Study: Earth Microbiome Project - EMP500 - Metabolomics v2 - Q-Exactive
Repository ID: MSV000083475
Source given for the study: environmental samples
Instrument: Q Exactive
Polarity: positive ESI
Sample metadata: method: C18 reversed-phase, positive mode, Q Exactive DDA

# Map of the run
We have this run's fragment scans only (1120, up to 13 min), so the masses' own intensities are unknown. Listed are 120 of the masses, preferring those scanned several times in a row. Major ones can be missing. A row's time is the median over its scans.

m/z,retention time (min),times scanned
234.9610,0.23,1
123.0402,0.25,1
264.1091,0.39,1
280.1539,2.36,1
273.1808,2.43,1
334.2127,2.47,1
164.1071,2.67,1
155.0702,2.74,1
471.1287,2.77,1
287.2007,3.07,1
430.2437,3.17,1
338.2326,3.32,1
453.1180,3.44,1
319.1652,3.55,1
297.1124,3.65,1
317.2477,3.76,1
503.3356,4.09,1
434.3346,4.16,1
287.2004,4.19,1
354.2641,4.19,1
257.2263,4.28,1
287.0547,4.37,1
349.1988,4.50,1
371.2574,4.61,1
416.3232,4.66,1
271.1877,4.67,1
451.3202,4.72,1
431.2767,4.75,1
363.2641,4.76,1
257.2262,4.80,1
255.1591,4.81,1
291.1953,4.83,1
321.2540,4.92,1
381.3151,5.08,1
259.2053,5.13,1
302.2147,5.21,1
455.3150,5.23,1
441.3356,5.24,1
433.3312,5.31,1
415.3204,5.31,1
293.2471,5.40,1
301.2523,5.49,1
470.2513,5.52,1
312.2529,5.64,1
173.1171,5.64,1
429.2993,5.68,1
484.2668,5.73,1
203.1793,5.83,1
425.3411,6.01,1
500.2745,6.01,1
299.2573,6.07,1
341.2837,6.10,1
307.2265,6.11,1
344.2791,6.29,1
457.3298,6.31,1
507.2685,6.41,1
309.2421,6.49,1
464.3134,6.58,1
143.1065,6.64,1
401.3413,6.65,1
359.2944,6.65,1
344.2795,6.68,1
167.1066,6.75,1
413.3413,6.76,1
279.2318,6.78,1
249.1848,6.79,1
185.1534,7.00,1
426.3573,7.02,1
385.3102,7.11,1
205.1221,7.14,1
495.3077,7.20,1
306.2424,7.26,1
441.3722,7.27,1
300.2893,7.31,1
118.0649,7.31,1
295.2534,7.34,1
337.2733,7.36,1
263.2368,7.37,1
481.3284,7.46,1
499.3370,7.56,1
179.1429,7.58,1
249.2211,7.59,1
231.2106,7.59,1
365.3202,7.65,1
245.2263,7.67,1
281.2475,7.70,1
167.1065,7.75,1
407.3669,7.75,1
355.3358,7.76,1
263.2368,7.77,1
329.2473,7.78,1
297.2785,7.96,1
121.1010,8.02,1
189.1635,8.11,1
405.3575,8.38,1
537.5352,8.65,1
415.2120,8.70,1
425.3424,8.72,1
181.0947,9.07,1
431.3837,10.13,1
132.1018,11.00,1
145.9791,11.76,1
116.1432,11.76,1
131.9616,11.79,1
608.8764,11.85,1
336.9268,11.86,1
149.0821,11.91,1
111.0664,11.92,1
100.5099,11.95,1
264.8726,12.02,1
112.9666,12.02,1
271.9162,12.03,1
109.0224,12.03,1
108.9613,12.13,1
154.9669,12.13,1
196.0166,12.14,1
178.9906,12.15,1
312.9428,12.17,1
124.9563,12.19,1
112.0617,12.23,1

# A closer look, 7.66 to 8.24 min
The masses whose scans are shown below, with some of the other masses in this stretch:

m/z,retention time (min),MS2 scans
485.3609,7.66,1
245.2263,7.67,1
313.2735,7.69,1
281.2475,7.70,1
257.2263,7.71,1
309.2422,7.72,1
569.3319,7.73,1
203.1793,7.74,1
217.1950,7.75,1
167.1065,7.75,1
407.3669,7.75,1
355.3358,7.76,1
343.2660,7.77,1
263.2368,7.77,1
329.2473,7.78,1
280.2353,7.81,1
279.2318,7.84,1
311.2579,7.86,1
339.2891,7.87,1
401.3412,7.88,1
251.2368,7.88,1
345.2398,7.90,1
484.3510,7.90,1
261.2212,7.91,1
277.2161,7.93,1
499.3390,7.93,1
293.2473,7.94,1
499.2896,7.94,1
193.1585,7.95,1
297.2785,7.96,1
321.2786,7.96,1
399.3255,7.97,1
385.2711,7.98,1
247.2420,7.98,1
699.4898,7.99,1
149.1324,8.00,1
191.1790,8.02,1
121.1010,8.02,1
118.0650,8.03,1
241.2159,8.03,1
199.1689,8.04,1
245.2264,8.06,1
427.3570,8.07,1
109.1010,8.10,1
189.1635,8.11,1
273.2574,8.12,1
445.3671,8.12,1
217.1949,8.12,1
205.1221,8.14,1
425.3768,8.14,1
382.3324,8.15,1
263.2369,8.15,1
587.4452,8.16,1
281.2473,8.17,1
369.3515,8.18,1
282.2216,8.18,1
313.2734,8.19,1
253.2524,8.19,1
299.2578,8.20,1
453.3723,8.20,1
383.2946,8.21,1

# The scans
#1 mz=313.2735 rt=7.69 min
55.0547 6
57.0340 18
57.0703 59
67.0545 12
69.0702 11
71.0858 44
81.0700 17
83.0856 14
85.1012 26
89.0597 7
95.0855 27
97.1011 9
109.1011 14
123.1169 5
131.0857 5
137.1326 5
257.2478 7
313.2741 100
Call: Composition C19H37O3+; not identified further. (p = 1.00). Likely class: Glycerolipids.
Annotated peaks: 55.0547: C4H7+; 57.0340: C3H5O+; 57.0703: C4H9+; 67.0545: C5H7+; 69.0702: C5H9+; 71.0858: C5H11+; 81.0700: C6H9+; 83.0856: C6H11+; 85.1012: C6H13+; 95.0855: C7H11+; 97.1011: C7H13+; 109.1011: C8H13+; 123.1169: C9H15+; 131.0857: C10H11+; 137.1326: C10H17+; 257.2478: C16H33O2+; 313.2741: precursor

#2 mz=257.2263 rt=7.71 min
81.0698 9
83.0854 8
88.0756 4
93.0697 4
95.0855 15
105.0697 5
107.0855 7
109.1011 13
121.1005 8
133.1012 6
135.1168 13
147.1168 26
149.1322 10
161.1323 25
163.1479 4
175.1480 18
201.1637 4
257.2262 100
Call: Composition C19H29+; not identified further. (p = 1.00). Likely class: Steroids and steroid derivatives.
Annotated peaks: 81.0698: C6H9+; 83.0854: C6H11+; 93.0697: C7H9+; 95.0855: C7H11+; 105.0697: C8H9+; 107.0855: C8H11+; 109.1011: C8H13+; 133.1012: C10H13+; 147.1168: C11H15+; 149.1322: C11H17+; 161.1323: C12H17+; 163.1479: C12H19+; 175.1480: C13H19+; 201.1637: C15H21+; 257.2262: precursor

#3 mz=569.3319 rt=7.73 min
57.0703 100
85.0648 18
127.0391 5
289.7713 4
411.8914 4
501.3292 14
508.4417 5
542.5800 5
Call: Best ion formula, uncertain: C30H49O10+. (p = 0.84).
Structure candidates for C30H48O10 [M+H]+, most likely first: C=CC=COC1OC(COC(=O)C(C)(C)C)C(OC(=O)C(C)(C)C)C(OC(=O)C(C)(C)C)C1OC(=O)C(C)(C)C (0.13); CC(C)(C)C(=O)OCC1OC2(C3CCOC32)C(OC(=O)C(C)(C)C)C(OC(=O)C(C)(C)C)C1OC(=O)C(C)(C)C (0.03); something else (0.84)
Annotated peaks: 57.0703: C4H9+; 85.0648: C5H9O+; 127.0391: C6H7O3+

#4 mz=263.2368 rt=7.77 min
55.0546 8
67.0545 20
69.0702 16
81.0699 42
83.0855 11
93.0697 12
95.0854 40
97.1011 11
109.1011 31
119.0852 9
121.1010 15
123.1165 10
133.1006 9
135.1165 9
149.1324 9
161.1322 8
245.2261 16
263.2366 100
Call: Composition C18H31O+; not identified further. (p = 1.00). Likely class: Fatty Acyls.
Annotated peaks: 55.0546: C4H7+; 67.0545: C5H7+; 69.0702: C5H9+; 81.0699: C6H9+; 83.0855: C6H11+; 93.0697: C7H9+; 95.0854: C7H11+; 97.1011: C7H13+; 109.1011: C8H13+; 119.0852: C9H11+; 123.1165: C9H15+; 133.1006: C10H13+; 149.1324: C11H17+; 161.1322: C12H17+; 245.2261: C18H29+; 263.2366: precursor

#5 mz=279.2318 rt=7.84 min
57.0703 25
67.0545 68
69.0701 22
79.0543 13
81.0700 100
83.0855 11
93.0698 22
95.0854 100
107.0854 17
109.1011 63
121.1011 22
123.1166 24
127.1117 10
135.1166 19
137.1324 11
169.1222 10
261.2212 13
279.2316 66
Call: Composition C18H31O2+; not identified further. (p = 1.00). Likely class: Fatty Acyls.
Annotated peaks: 57.0703: C4H9+; 67.0545: C5H7+; 69.0701: C5H9+; 79.0543: C6H7+; 81.0700: C6H9+; 83.0855: C6H11+; 93.0698: C7H9+; 95.0854: C7H11+; 107.0854: C8H11+; 109.1011: C8H13+; 123.1166: C9H15+; 127.1117: C8H15O+; 137.1324: C10H17+; 169.1222: C10H17O2+; 261.2212: C18H29O+; 279.2316: precursor

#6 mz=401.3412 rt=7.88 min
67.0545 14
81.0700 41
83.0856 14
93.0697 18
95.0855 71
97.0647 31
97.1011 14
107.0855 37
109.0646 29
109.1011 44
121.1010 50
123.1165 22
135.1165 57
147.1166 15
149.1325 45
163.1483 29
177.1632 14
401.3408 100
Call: Composition C27H45O2+; not identified further. (p = 1.00). Likely class: Steroids and steroid derivatives.
Structure candidates for C27H46O3 [M+H-H2O]+, most likely first: 3beta-Hydroxy-5beta-cholestan-26-oic acid, CC(CCCC(C)C1CCC2C3CCC4CC(O)CCC4(C)C3CCC12C)C(=O)O (0.26); CC(CCCC(C)C1CCC2C3CCC4CCCC(O)C4(C)C3CCC12C)C(=O)O (0.04); CCC1CC2C3CCC(C(C)CC(C)C(=O)O)C3(C)CCC2C2(C)CCC(O)CC12 (0.03); something else (0.67)
Annotated peaks: 67.0545: C5H7+; 81.0700: C6H9+; 83.0856: C6H11+; 93.0697: C7H9+; 95.0855: C7H11+; 97.0647: C6H9O+; 97.1011: C7H13+; 107.0855: C8H11+; 109.0646: C7H9O+; 109.1011: C8H13+; 123.1165: C9H15+; 147.1166: C11H15+; 149.1325: C11H17+; 163.1483: C12H19+; 177.1632: C13H21+; 401.3408: precursor

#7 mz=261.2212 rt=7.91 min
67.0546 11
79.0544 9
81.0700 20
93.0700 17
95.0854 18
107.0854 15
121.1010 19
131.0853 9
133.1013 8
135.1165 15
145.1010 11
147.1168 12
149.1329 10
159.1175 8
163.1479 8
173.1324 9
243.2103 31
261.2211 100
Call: Composition C18H29O+; not identified further. (p = 1.00). Likely class: Fatty Acyls.
Annotated peaks: 67.0546: C5H7+; 79.0544: C6H7+; 81.0700: C6H9+; 93.0700: C7H9+; 95.0854: C7H11+; 107.0854: C8H11+; 131.0853: C10H11+; 133.1013: C10H13+; 145.1010: C11H13+; 147.1168: C11H15+; 149.1329: C11H17+; 159.1175: C12H15+; 163.1479: C12H19+; 173.1324: C13H17+; 243.2103: C18H27+; 261.2211: precursor

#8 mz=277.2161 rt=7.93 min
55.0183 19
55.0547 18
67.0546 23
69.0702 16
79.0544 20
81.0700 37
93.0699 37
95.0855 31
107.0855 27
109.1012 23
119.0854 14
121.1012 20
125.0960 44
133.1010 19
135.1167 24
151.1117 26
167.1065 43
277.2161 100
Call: Composition C18H29O2+; not identified further. (p = 1.00).
Annotated peaks: 55.0183: C3H3O+; 55.0547: C4H7+; 67.0546: C5H7+; 69.0702: C5H9+; 79.0544: C6H7+; 81.0700: C6H9+; 93.0699: C7H9+; 95.0855: C7H11+; 107.0855: C8H11+; 109.1012: C8H13+; 119.0854: C9H11+; 125.0960: C8H13O+; 133.1010: C10H13+; 151.1117: C10H15O+; 167.1065: C10H15O2+; 277.2161: precursor

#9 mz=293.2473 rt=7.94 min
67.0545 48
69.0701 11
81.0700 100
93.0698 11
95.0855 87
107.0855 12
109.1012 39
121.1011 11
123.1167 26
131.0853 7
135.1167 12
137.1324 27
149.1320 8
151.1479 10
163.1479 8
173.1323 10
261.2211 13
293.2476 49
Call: A weak lead: FA 18:3 methyl ester, C19H32O2, [M+H]+. (p = 0.59).
Annotated peaks: 67.0545: C5H7+; 69.0701: C5H9+; 81.0700: C6H9+; 93.0698: C7H9+; 95.0855: C7H11+; 107.0855: C8H11+; 109.1012: C8H13+; 123.1167: C9H15+; 131.0853: C10H11+; 137.1324: C10H17+; 149.1320: C11H17+; 151.1479: C11H19+; 163.1479: C12H19+; 261.2211: C18H29O+; 293.2476: precursor

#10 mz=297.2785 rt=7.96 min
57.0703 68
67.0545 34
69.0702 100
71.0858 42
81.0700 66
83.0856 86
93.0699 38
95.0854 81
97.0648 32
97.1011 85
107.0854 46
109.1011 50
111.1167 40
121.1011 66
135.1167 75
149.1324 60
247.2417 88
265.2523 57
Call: A weak lead: FA 18:1 methyl ester, C19H36O2, [M+H]+. (p = 0.65).
Annotated peaks: 57.0703: C4H9+; 67.0545: C5H7+; 69.0702: C5H9+; 71.0858: C5H11+; 81.0700: C6H9+; 83.0856: C6H11+; 93.0699: C7H9+; 95.0854: C7H11+; 97.0648: C6H9O+; 97.1011: C7H13+; 107.0854: C8H11+; 109.1011: C8H13+; 111.1167: C8H15+; 149.1324: C11H17+; 247.2417: C18H31+; 265.2523: C18H33O+

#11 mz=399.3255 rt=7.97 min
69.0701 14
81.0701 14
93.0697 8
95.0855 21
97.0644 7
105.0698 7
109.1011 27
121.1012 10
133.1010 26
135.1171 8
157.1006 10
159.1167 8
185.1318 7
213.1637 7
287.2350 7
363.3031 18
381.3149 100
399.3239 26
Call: Composition C27H43O2+; not identified further. (p = 1.00). Likely class: Steroids and steroid derivatives.
Structure candidates for C27H46O4 [M+H-2H2O]+, most likely first: CC(CCCC(C)(C)O)C1CCC2C3CC(=O)C4(O)CC(O)CCC4(C)C3CCC12C (0.06); CC(CCCC(C)(C)O)C1CCC2C3CC(=O)C4C(O)C(O)CCC4(C)C3CCC12C (0.05); something else (0.89)
Annotated peaks: 69.0701: C5H9+; 81.0701: C6H9+; 93.0697: C7H9+; 95.0855: C7H11+; 97.0644: C6H9O+; 105.0698: C8H9+; 109.1011: C8H13+; 133.1010: C10H13+; 157.1006: C12H13+; 159.1167: C12H15+; 185.1318: C14H17+; 213.1637: C16H21+; 381.3149: C27H41O+; 399.3239: precursor

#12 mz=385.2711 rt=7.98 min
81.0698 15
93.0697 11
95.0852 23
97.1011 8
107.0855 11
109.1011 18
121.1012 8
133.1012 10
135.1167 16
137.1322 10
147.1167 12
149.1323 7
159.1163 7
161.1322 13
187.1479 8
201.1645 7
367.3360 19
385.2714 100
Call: Small ions: 161.1322 C12H17+, 159.1163 C12H15+, 149.1323 C11H17+, 147.1167 C11H15+, 137.1322 C10H17+, 133.1012 C10H13+, 109.1011 C8H13+, 107.0855 C8H11+, 97.1011 C7H13+, 95.0852 C7H11+, 93.0697 C7H9+, 81.0698 C6H9+.

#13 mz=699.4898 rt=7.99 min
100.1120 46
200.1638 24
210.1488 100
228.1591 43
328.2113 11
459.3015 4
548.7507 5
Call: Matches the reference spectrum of Enniatin A. Formula C36H63N3O9, ion [M+NH4]+, structure CCC(C)C1C(=O)OC(C(C)C)C(=O)N(C)C(C(C)CC)C(=O)OC(C(C)C)C(=O)N(C)C(C(C)CC)C(=O)OC(C(C)C)C(=O)N1C. Isomers are not excluded. Belongs to Organic acids and derivatives > Peptidomimetics.
Annotated peaks: 100.1120: C6H14N+; 200.1638: C11H22NO2+; 210.1488: C12H20NO2+; 228.1591: C12H22NO3+; 328.2113: C17H30NO5+

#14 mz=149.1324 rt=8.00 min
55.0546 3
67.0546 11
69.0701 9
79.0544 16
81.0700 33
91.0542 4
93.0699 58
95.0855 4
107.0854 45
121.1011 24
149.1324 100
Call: Composition C11H17+; not identified further. (p = 1.00).
Annotated peaks: 55.0546: C4H7+; 67.0546: C5H7+; 69.0701: C5H9+; 79.0544: C6H7+; 81.0700: C6H9+; 91.0542: C7H7+; 93.0699: C7H9+; 95.0855: C7H11+; 107.0854: C8H11+; 149.1324: precursor

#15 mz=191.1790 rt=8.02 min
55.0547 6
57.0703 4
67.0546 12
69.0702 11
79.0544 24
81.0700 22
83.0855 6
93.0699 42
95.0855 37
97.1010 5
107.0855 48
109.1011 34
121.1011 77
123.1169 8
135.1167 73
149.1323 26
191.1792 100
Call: Composition C14H23+; not identified further. (p = 1.00).
Annotated peaks: 55.0547: C4H7+; 57.0703: C4H9+; 67.0546: C5H7+; 69.0702: C5H9+; 79.0544: C6H7+; 81.0700: C6H9+; 83.0855: C6H11+; 93.0699: C7H9+; 95.0855: C7H11+; 97.1010: C7H13+; 107.0855: C8H11+; 109.1011: C8H13+; 123.1169: C9H15+; 149.1323: C11H17+; 191.1792: precursor

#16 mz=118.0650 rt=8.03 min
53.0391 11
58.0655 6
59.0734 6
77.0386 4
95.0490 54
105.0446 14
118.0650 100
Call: Best ion formula, uncertain: C8H8N+.

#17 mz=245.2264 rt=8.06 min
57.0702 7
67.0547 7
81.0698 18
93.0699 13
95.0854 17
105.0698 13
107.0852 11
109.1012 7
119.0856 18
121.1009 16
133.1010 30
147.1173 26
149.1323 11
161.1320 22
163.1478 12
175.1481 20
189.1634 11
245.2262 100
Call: Composition C18H29+; not identified further. (p = 1.00).
Structure candidates for C18H30O [M+H-H2O]+, most likely first: octadeca-7,9,12,15-tetraen-6-ol, CCC=CCC=CCC=CC=CC(O)CCCCC (0.44); octadeca-3,6,10,12-tetraen-9-ol, CCC=CCC=CCC(O)C=CC=CCCCCC (0.06); octadeca-4,6,9,12-tetraen-3-ol, CCCCCC=CCC=CCC=CC=CC(O)CC (0.04); something else (0.46)
Annotated peaks: 57.0702: C4H9+; 67.0547: C5H7+; 81.0698: C6H9+; 93.0699: C7H9+; 95.0854: C7H11+; 105.0698: C8H9+; 107.0852: C8H11+; 109.1012: C8H13+; 119.0856: C9H11+; 133.1010: C10H13+; 147.1173: C11H15+; 149.1323: C11H17+; 161.1320: C12H17+; 163.1478: C12H19+; 175.1481: C13H19+; 189.1634: C14H21+; 245.2262: precursor

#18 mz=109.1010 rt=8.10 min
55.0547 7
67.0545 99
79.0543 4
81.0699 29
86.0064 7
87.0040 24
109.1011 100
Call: Composition C8H13+; not identified further. (p = 1.00).
Annotated peaks: 55.0547: C4H7+; 67.0545: C5H7+; 79.0543: C6H7+; 81.0699: C6H9+; 109.1011: precursor

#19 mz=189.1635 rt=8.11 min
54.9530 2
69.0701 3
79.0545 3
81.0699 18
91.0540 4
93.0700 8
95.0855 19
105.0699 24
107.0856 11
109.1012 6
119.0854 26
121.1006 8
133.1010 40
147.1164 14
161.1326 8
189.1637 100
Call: Composition C14H21+; not identified further. Possibly formed in the source. (p = 1.00).
Annotated peaks: 69.0701: C5H9+; 79.0545: C6H7+; 81.0699: C6H9+; 91.0540: C7H7+; 93.0700: C7H9+; 95.0855: C7H11+; 105.0699: C8H9+; 107.0856: C8H11+; 109.1012: C8H13+; 119.0854: C9H11+; 133.1010: C10H13+; 147.1164: C11H15+; 161.1326: C12H17+; 189.1637: precursor

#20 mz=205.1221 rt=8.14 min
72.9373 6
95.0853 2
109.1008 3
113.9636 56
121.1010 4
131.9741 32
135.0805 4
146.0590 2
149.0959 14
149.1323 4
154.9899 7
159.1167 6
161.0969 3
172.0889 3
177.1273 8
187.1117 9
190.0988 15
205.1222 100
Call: Composition C13H17O2+; not identified further. Possibly formed in the source.

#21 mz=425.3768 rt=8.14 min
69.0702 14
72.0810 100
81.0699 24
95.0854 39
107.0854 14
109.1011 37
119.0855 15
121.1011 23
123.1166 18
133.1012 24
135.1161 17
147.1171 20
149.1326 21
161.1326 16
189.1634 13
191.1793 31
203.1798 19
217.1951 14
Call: Best ion formula, uncertain: C30H49O+. This ion alone may not settle the call. (p = 0.85).
Annotated peaks: 69.0702: C5H9+; 81.0699: C6H9+; 95.0854: C7H11+; 107.0854: C8H11+; 109.1011: C8H13+; 119.0855: C9H11+; 123.1166: C9H15+; 133.1012: C10H13+; 147.1171: C11H15+; 149.1326: C11H17+; 161.1326: C12H17+; 189.1634: C14H21+; 191.1793: C14H23+; 203.1798: C15H23+; 217.1951: C16H25+

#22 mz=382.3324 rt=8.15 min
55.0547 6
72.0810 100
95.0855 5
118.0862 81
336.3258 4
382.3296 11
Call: Likely the lipid FA 18:1 amide of valine (C23H43NO3, [M+H]+). (p = 0.86).
Annotated peaks: 55.0547: C4H7+; 72.0810: C4H10N+; 95.0855: C7H11+; 118.0862: C5H12NO2+; 336.3258: C22H42NO+; 382.3296: precursor

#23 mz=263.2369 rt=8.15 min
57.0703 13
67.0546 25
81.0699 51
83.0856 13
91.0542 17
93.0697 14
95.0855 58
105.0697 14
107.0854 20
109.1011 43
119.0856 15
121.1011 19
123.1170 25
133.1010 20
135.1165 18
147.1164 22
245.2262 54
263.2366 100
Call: Composition C18H31O+; not identified further. (p = 1.00). Likely class: Fatty Acyls.
Annotated peaks: 57.0703: C4H9+; 67.0546: C5H7+; 81.0699: C6H9+; 83.0856: C6H11+; 91.0542: C7H7+; 93.0697: C7H9+; 95.0855: C7H11+; 105.0697: C8H9+; 107.0854: C8H11+; 109.1011: C8H13+; 119.0856: C9H11+; 123.1170: C9H15+; 133.1010: C10H13+; 147.1164: C11H15+; 245.2262: C18H29+; 263.2366: precursor

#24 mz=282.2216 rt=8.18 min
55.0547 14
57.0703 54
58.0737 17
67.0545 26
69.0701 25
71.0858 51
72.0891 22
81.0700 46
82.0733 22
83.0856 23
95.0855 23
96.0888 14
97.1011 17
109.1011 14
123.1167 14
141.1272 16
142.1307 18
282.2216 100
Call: Best ion formula, uncertain: C20H28N+. (p = 0.65).
Annotated peaks: 55.0547: C4H7+; 57.0703: C4H9+; 67.0545: C5H7+; 69.0701: C5H9+; 71.0858: C5H11+; 81.0700: C6H9+; 83.0856: C6H11+; 95.0855: C7H11+; 97.1011: C7H13+; 109.1011: C8H13+; 123.1167: C9H15+; 282.2216: precursor

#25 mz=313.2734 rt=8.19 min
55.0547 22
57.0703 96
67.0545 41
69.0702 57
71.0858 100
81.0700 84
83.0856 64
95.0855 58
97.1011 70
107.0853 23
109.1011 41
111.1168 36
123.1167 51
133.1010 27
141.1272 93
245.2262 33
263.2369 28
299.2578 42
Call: Composition C19H37O3+; not identified further. (p = 1.00). Likely class: Fatty Acyls.
Annotated peaks: 55.0547: C4H7+; 57.0703: C4H9+; 67.0545: C5H7+; 69.0702: C5H9+; 71.0858: C5H11+; 81.0700: C6H9+; 83.0856: C6H11+; 95.0855: C7H11+; 97.1011: C7H13+; 107.0853: C8H11+; 109.1011: C8H13+; 111.1168: C8H15+; 123.1167: C9H15+; 133.1010: C10H13+; 141.1272: C9H17O+; 245.2262: C18H29+; 263.2369: C18H31O+; 299.2578: C18H35O3+

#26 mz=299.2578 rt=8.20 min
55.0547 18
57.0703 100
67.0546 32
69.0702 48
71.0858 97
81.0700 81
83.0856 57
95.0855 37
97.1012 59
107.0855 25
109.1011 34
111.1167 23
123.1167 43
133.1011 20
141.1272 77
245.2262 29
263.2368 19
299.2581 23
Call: C18H35O3+; most likely C18H34O3 as [M+H]+. No structure assigned. (p = 0.83). Likely class: Fatty Acyls.
Annotated peaks: 55.0547: C4H7+; 57.0703: C4H9+; 67.0546: C5H7+; 69.0702: C5H9+; 71.0858: C5H11+; 81.0700: C6H9+; 83.0856: C6H11+; 95.0855: C7H11+; 97.1012: C7H13+; 107.0855: C8H11+; 109.1011: C8H13+; 111.1167: C8H15+; 123.1167: C9H15+; 133.1011: C10H13+; 141.1272: C9H17O+; 245.2262: C18H29+; 263.2368: C18H31O+; 299.2581: precursor

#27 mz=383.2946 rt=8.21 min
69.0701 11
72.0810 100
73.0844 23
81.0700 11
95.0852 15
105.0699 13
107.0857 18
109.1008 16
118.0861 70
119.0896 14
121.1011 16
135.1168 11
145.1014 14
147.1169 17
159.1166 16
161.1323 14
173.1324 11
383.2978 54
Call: Small ions: 173.1324 C13H17+, 161.1323 C12H17+, 159.1166 C12H15+, 147.1169 C11H15+, 145.1014 C11H13+, 118.0861 C5H12NO2+, 109.1008 C8H13+, 107.0857 C8H11+, 105.0699 C8H9+, 95.0852 C7H11+, 81.0700 C6H9+, 72.0810 C4H10N+, 69.0701 C5H9+.

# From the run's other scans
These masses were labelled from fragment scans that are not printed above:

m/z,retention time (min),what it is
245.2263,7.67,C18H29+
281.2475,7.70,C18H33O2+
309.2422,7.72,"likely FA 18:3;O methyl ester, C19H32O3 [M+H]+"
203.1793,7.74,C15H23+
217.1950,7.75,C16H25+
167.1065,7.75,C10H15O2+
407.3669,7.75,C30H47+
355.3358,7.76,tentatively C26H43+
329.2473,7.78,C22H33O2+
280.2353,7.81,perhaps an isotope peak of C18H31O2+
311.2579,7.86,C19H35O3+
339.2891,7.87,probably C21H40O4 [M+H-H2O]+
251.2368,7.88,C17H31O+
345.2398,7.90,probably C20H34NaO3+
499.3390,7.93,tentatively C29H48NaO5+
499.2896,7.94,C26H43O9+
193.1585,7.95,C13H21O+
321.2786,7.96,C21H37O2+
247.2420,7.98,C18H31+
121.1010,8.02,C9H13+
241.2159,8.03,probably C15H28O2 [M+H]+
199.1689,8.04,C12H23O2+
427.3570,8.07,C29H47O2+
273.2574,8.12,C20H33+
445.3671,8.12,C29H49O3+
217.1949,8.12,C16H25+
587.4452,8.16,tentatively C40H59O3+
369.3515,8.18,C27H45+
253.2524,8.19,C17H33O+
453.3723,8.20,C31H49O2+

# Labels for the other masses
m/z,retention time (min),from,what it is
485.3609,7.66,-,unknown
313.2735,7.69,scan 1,C19H37O3+
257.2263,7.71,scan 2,C19H29+
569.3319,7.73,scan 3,tentatively C30H49O10+
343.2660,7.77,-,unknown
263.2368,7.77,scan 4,C18H31O+
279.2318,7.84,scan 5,C18H31O2+
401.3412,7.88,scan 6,C27H45O2+
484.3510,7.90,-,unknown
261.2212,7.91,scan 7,C18H29O+
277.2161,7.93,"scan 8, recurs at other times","C18H29O2+ (perhaps background, or a peak's tail)"
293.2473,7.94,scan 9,"tentatively FA 18:3 methyl ester, C19H32O2 [M+H]+"
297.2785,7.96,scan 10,"tentatively FA 18:1 methyl ester, C19H36O2 [M+H]+"
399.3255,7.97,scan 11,C27H43O2+
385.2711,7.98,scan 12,unknown
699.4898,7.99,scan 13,"putatively Enniatin A or an isomer, C36H63N3O9 [M+NH4]+"
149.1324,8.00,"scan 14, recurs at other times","C11H17+ (perhaps background, or a peak's tail)"
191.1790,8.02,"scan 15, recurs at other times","C14H23+ (perhaps background, or a peak's tail)"
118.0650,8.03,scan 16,tentatively C8H8N+
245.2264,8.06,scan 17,C18H29+
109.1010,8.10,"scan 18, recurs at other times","C8H13+ (perhaps background, or a peak's tail)"
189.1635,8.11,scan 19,C14H21+
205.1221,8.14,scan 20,probably C13H17O2+
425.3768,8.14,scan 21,tentatively C30H49O+
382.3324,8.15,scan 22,"likely FA 18:1 amide of valine, C23H43NO3 [M+H]+"
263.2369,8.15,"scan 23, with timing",probably [M+H-2H2O]+ of the molecule that gives 299.2578 (C18H34O3)
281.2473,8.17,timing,probably [M+H-H2O]+ of the molecule that gives 299.2578 (C18H34O3)
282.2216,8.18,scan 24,tentatively C20H28N+
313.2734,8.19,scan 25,C19H37O3+
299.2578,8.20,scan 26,probably C18H34O3 [M+H]+
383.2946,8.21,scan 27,unknown

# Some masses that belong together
- At 8.20 min, 3 masses probably come from one molecule, C18H34O3: 299.2578 [M+H]+, 281.2473 [M+H-H2O]+ and 263.2369 [M+H-2H2O]+.